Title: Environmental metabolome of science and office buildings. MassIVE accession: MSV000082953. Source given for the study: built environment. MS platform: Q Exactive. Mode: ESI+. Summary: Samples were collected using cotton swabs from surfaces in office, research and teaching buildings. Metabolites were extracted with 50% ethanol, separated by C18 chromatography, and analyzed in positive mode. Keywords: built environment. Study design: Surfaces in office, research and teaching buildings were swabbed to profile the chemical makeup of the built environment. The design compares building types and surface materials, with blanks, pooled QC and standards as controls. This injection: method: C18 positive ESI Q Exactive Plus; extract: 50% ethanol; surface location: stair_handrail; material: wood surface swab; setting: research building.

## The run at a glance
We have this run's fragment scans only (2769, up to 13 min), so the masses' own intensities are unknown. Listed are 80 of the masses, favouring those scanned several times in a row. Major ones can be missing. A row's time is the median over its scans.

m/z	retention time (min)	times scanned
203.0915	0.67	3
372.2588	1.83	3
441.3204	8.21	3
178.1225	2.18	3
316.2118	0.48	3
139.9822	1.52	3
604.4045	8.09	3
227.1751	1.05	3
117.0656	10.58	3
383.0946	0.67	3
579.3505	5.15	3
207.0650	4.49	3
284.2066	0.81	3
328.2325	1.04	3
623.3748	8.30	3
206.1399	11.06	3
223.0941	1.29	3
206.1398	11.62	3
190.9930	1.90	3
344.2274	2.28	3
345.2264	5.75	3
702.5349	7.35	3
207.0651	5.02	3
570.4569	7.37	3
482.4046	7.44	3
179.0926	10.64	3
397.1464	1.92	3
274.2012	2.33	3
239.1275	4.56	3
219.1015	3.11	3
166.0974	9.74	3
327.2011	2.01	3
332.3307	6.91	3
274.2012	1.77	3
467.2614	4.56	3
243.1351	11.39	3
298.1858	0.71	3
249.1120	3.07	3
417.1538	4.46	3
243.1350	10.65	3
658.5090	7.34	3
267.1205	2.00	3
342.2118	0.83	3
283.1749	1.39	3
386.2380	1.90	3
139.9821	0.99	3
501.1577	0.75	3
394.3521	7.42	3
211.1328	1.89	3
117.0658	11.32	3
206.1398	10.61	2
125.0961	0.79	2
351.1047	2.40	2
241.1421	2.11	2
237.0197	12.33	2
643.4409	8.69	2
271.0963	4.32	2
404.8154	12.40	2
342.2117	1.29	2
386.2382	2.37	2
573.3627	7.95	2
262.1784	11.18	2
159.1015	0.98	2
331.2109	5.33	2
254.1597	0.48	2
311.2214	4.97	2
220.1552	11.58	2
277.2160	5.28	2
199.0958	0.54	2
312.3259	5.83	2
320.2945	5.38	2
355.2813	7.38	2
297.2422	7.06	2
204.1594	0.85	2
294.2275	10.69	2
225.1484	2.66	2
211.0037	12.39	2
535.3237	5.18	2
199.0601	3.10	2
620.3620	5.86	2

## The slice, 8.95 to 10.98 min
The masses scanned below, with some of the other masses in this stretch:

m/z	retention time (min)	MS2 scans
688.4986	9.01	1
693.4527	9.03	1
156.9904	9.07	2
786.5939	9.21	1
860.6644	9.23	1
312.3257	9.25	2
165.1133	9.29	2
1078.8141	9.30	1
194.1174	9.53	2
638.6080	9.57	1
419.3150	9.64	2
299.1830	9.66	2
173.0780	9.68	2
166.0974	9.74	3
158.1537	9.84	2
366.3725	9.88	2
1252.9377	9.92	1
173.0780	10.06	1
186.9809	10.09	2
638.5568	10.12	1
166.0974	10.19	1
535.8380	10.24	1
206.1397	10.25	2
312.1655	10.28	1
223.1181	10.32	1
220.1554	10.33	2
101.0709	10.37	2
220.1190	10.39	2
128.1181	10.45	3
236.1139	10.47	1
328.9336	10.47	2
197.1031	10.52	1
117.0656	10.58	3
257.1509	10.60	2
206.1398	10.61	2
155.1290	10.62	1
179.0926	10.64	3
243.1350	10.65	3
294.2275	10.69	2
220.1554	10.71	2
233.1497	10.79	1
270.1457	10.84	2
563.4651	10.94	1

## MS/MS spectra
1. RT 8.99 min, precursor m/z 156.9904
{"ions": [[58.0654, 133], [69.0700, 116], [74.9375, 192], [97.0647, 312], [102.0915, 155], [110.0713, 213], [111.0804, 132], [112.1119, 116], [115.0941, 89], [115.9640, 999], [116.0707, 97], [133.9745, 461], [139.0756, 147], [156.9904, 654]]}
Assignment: Unknown.

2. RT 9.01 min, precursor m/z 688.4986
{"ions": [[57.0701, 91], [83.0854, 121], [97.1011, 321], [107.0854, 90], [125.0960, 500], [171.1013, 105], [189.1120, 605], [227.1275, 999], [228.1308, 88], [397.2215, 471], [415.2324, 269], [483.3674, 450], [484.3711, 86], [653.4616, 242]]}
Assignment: Ion formula probably C37H70NO10+.
Peak assignments: 653.4616 C37H65O9+ (loss of H2O + NH3); 483.3674 C28H51O6+; 415.2324 C21H35O8+; 227.1275 C12H19O4+; 189.1120 C9H17O4+; 171.1013 C9H15O3+; 125.0960 C8H13O+; 107.0854 C8H11+; 97.1011 C7H13+; 83.0854 C6H11+; 57.0701 C4H9+

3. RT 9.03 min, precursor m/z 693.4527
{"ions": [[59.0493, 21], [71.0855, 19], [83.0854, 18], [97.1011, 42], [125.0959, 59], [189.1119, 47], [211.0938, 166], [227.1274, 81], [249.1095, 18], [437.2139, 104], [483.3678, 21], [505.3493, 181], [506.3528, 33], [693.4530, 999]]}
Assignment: Ion formula probably C37H66NaO10+.
Peak assignments: 693.4530 C37H66NaO10+ precursor; 505.3493 C28H50NaO6+; 483.3678 C28H51O6+; 437.2139 C21H34NaO8+; 249.1095 C12H18NaO4+; 227.1274 C12H19O4+; 211.0938 C9H16NaO4+; 189.1119 C9H17O4+; 125.0959 C8H13O+; 97.1011 C7H13+; 83.0854 C6H11+; 71.0855 C5H11+; 59.0493 C3H7O+

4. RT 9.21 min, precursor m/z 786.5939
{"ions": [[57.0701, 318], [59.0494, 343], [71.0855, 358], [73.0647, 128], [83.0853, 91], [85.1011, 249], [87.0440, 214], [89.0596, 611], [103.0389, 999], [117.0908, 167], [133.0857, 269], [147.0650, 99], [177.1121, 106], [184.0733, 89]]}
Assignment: Tentatively CCCCCCCCCCCCCCCCCCOCCOCCOCCOCCOCCOCCOCCOCCOCCOCCOCC(=O)O or a related isomer (C40H80O13, [M+NH4]+).
Peak assignments: 177.1121 C8H17O4+; 147.0650 C6H11O4+; 133.0857 C6H13O3+; 117.0908 C6H13O2+; 103.0389 C4H7O3+; 89.0596 C4H9O2+; 87.0440 C4H7O2+; 85.1011 C6H13+; 83.0853 C6H11+; 73.0647 C4H9O+; 71.0855 C5H11+; 59.0494 C3H7O+; 57.0701 C4H9+

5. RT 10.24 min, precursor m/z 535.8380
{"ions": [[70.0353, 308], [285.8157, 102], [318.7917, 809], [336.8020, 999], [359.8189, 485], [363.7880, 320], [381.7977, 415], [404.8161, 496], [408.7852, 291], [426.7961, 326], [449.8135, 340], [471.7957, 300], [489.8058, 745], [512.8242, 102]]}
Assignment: Reads as inorganic or metal-containing ion.

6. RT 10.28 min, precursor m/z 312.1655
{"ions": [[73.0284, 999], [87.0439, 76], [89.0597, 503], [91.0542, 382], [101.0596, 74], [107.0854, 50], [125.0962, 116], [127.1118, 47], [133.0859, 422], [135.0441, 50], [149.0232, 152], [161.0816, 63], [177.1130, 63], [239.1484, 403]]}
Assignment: Ion formula probably C12H26NO8+. The call may need more than this one scan.
Peak assignments: 239.1484 C10H23O6+ (loss of C2H3NO2); 177.1130 C8H17O4+; 161.0816 C7H13O4+; 149.0232 C8H5O3+; 135.0441 C8H7O2+; 133.0859 C6H13O3+; 127.1118 C8H15O+; 125.0962 C8H13O+; 107.0854 C8H11+; 101.0596 C5H9O2+; 91.0542 C7H7+; 89.0597 C4H9O2+; 87.0439 C4H7O2+; 73.0284 C3H5O2+

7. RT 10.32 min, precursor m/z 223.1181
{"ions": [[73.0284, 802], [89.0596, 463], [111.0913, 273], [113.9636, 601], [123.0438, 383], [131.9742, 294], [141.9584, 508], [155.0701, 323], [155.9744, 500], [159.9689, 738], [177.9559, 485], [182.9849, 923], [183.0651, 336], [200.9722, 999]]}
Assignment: Low-mass fragments fit 111.0913 C6H11N2+, 89.0596 C4H9O2+, 73.0284 C3H5O2+. Often a marker: 89.0596 (polyethylene glycol unit); isomers are possible.

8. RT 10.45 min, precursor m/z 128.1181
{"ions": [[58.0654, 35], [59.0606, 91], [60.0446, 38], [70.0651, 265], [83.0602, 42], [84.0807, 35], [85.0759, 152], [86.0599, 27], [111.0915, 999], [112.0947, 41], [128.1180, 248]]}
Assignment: Ion formula C6H14N3+; adduct and structure open.
Possible structures for C6H13N3 [M+H]+ (probability): 2-(2-methyl-4,5-dihydroimidazol-1-yl)ethanamine, CC1=NCCN1CCN: 0.10; something else: 0.90
Peak assignments: 128.1180 C6H14N3+ precursor; 111.0915 C6H11N2+ (loss of NH3); 85.0759 C4H9N2+ (loss of C2H5N); 83.0602 C4H7N2+ (loss of C2H7N); 70.0651 C4H8N+ (loss of C2H6N2); 59.0606 C2H7N2+ (loss of C4H7N)

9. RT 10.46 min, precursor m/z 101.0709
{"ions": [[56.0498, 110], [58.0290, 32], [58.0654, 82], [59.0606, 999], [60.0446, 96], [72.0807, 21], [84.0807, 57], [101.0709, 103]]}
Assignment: Ion C4H9N2O+, likely [M+H]+ of C4H8N2O; structure open.
Peak assignments: 101.0709 C4H9N2O+ precursor; 60.0446 C2H6NO+ (loss of C2H3N); 59.0606 C2H7N2+ (loss of C2H2O); 58.0654 C3H8N+ (loss of HNCO); 56.0498 C3H6N+ (loss of CH3NO)

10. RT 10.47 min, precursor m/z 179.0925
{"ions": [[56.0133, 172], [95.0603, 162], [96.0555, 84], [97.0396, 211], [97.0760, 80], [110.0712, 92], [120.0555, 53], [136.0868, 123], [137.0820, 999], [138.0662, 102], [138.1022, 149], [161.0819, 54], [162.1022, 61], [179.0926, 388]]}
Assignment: Ion formula C8H11N4O+; adduct and structure open.
Peak assignments: 179.0926 C8H11N4O+ precursor; 161.0819 C8H9N4+ (loss of H2O); 138.0662 C6H8N3O+ (loss of C2H3N); 137.0820 C6H9N4+ (loss of C2H2O); 136.0868 C7H10N3+ (loss of HNCO); 120.0555 C6H6N3+ (loss of C2H5NO); 110.0712 C5H8N3+ (loss of C3H3NO); 97.0760 C5H9N2+ (loss of C3H2N2O); 97.0396 C4H5N2O+ (loss of C4H6N2); 96.0555 C4H6N3+ (loss of C4H5NO); 95.0603 C5H7N2+ (loss of C3H4N2O); 56.0133 C2H2NO+

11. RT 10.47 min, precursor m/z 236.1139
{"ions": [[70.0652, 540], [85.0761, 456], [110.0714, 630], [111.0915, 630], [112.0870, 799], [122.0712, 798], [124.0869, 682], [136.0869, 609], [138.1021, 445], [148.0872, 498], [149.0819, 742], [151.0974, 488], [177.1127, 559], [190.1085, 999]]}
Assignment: The ion is best explained as C10H14N5O2+.
Peak assignments: 190.1085 C9H12N5+ (loss of CH2O2); 151.0974 C7H11N4+ (loss of C3H3NO2); 149.0819 C7H9N4+ (loss of C3H5NO2); 148.0872 C8H10N3+ (loss of C2H4N2O2); 138.1021 C7H12N3+ (loss of C3H2N2O2); 136.0869 C7H10N3+; 124.0869 C6H10N3+; 122.0712 C6H8N3+; 112.0870 C5H10N3+; 111.0915 C6H11N2+; 110.0714 C5H8N3+; 85.0761 C4H9N2+; 70.0652 C4H8N+

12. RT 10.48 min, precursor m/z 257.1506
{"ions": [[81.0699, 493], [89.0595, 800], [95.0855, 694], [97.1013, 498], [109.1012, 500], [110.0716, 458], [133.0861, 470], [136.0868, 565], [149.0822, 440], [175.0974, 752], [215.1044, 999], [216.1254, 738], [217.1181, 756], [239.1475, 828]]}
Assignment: Ion formula C13H17N6+; adduct and structure open. This ion alone may not settle the call.
Peak assignments: 215.1044 C10H11N6+ (loss of C3H6); 175.0974 C9H11N4+ (loss of C4H6N2); 149.0822 C7H9N4+; 136.0868 C7H10N3+; 110.0716 C5H8N3+; 109.1012 C8H13+; 97.1013 C7H13+; 95.0855 C7H11+; 81.0699 C6H9+

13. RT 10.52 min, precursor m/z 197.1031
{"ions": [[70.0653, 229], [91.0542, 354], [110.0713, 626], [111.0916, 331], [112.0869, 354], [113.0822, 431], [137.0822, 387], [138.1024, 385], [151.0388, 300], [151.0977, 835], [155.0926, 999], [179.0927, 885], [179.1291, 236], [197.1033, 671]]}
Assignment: Ion formula C8H13N4O2+; adduct and structure open.
Peak assignments: 197.1033 C8H13N4O2+ precursor; 179.0927 C8H11N4O+ (loss of H2O); 155.0926 C6H11N4O+ (loss of C2H2O); 151.0977 C7H11N4+ (loss of CH2O2); 138.1024 C7H12N3+ (loss of CHNO2); 137.0822 C6H9N4+ (loss of C2H4O2); 113.0822 C4H9N4+ (loss of C4H4O2); 112.0869 C5H10N3+ (loss of C3H3NO2); 111.0916 C6H11N2+ (loss of C2H2N2O2); 110.0713 C5H8N3+ (loss of C3H5NO2); 70.0653 C4H8N+

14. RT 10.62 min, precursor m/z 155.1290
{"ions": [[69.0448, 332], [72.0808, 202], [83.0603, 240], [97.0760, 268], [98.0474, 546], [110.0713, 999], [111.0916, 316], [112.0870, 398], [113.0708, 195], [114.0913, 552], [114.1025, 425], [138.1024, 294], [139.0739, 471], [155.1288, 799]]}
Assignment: Ion formula C7H15N4+; adduct and structure open.
Peak assignments: 155.1288 C7H15N4+ precursor; 138.1024 C7H12N3+ (loss of NH3); 114.1025 C5H12N3+ (loss of C2H3N); 112.0870 C5H10N3+ (loss of C2H5N); 111.0916 C6H11N2+ (loss of CH4N2); 110.0713 C5H8N3+ (loss of C2H7N); 97.0760 C5H9N2+ (loss of C2H6N2); 83.0603 C4H7N2+ (loss of C3H8N2); 72.0808 C4H10N+ (loss of C3H5N3); 69.0448 C3H5N2+ (loss of C4H10N2)

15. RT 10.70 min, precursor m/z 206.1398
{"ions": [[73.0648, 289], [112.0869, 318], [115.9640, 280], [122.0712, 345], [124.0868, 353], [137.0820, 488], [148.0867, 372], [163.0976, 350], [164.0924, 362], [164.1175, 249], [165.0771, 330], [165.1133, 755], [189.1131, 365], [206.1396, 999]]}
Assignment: Ion formula probably C10H16N5+.
Peak assignments: 206.1396 C10H16N5+ precursor; 189.1131 C10H13N4+ (loss of NH3); 165.1133 C8H13N4+ (loss of C2H3N); 164.1175 C9H14N3+ (loss of CH2N2); 164.0924 C7H10N5+ (loss of C3H6); 163.0976 C8H11N4+ (loss of C2H5N); 148.0867 C8H10N3+ (loss of C2H6N2); 137.0820 C6H9N4+ (loss of C4H7N); 124.0868 C6H10N3+ (loss of C4H6N2); 122.0712 C6H8N3+ (loss of C4H8N2); 112.0869 C5H10N3+ (loss of C5H6N2)

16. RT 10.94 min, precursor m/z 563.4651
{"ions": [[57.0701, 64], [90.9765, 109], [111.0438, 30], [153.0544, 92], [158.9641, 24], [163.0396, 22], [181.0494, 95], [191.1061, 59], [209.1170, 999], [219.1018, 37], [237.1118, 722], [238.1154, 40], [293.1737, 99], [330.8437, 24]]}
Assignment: Ion formula C35H63O5+; adduct and structure open.
Peak assignments: 293.1737 C17H25O4+; 237.1118 C13H17O4+; 209.1170 C12H17O3+; 191.1061 C12H15O2+; 181.0494 C9H9O4+; 153.0544 C8H9O3+; 57.0701 C4H9+

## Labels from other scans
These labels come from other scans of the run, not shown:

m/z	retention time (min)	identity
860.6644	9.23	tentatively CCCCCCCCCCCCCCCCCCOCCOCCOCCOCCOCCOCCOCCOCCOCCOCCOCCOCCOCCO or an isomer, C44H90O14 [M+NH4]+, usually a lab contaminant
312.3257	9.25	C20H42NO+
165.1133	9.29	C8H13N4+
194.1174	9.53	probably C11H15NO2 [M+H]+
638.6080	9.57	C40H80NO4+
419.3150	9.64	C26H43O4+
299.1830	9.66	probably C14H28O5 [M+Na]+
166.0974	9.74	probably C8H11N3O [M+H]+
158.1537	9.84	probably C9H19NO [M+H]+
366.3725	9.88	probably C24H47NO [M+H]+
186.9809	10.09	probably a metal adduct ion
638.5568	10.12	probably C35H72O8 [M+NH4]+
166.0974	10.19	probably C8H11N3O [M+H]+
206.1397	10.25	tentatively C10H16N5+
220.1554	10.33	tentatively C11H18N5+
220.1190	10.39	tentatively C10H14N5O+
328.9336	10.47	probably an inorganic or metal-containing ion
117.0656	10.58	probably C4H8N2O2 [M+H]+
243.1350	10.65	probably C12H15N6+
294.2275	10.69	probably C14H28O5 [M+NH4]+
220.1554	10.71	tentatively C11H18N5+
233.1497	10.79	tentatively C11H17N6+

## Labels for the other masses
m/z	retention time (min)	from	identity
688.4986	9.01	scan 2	tentatively C37H70NO10+
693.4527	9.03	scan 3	tentatively C37H66NaO10+
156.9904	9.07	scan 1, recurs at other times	not assigned (perhaps background, or a peak's tail)
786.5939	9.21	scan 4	tentatively CCCCCCCCCCCCCCCCCCOCCOCCOCCOCCOCCOCCOCCOCCOCCOCCOCC(=O)O or an isomer, C40H80O13 [M+NH4]+, usually a lab contaminant
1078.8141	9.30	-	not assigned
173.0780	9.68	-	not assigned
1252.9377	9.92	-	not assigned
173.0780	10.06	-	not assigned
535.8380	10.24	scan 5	probably an inorganic or metal-containing ion
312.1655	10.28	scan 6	tentatively C12H26NO8+
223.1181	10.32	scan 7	not assigned
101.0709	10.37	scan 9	probably C4H8N2O [M+H]+
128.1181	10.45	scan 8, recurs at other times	C6H14N3+ (perhaps background, or a peak's tail)
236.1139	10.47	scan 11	C10H14N5O2+
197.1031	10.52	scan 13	C8H13N4O2+
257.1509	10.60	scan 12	probably C13H17N6+
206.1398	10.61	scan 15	tentatively C10H16N5+
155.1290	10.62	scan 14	C7H15N4+
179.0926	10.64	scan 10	C8H11N4O+
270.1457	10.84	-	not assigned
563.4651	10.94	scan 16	C35H63O5+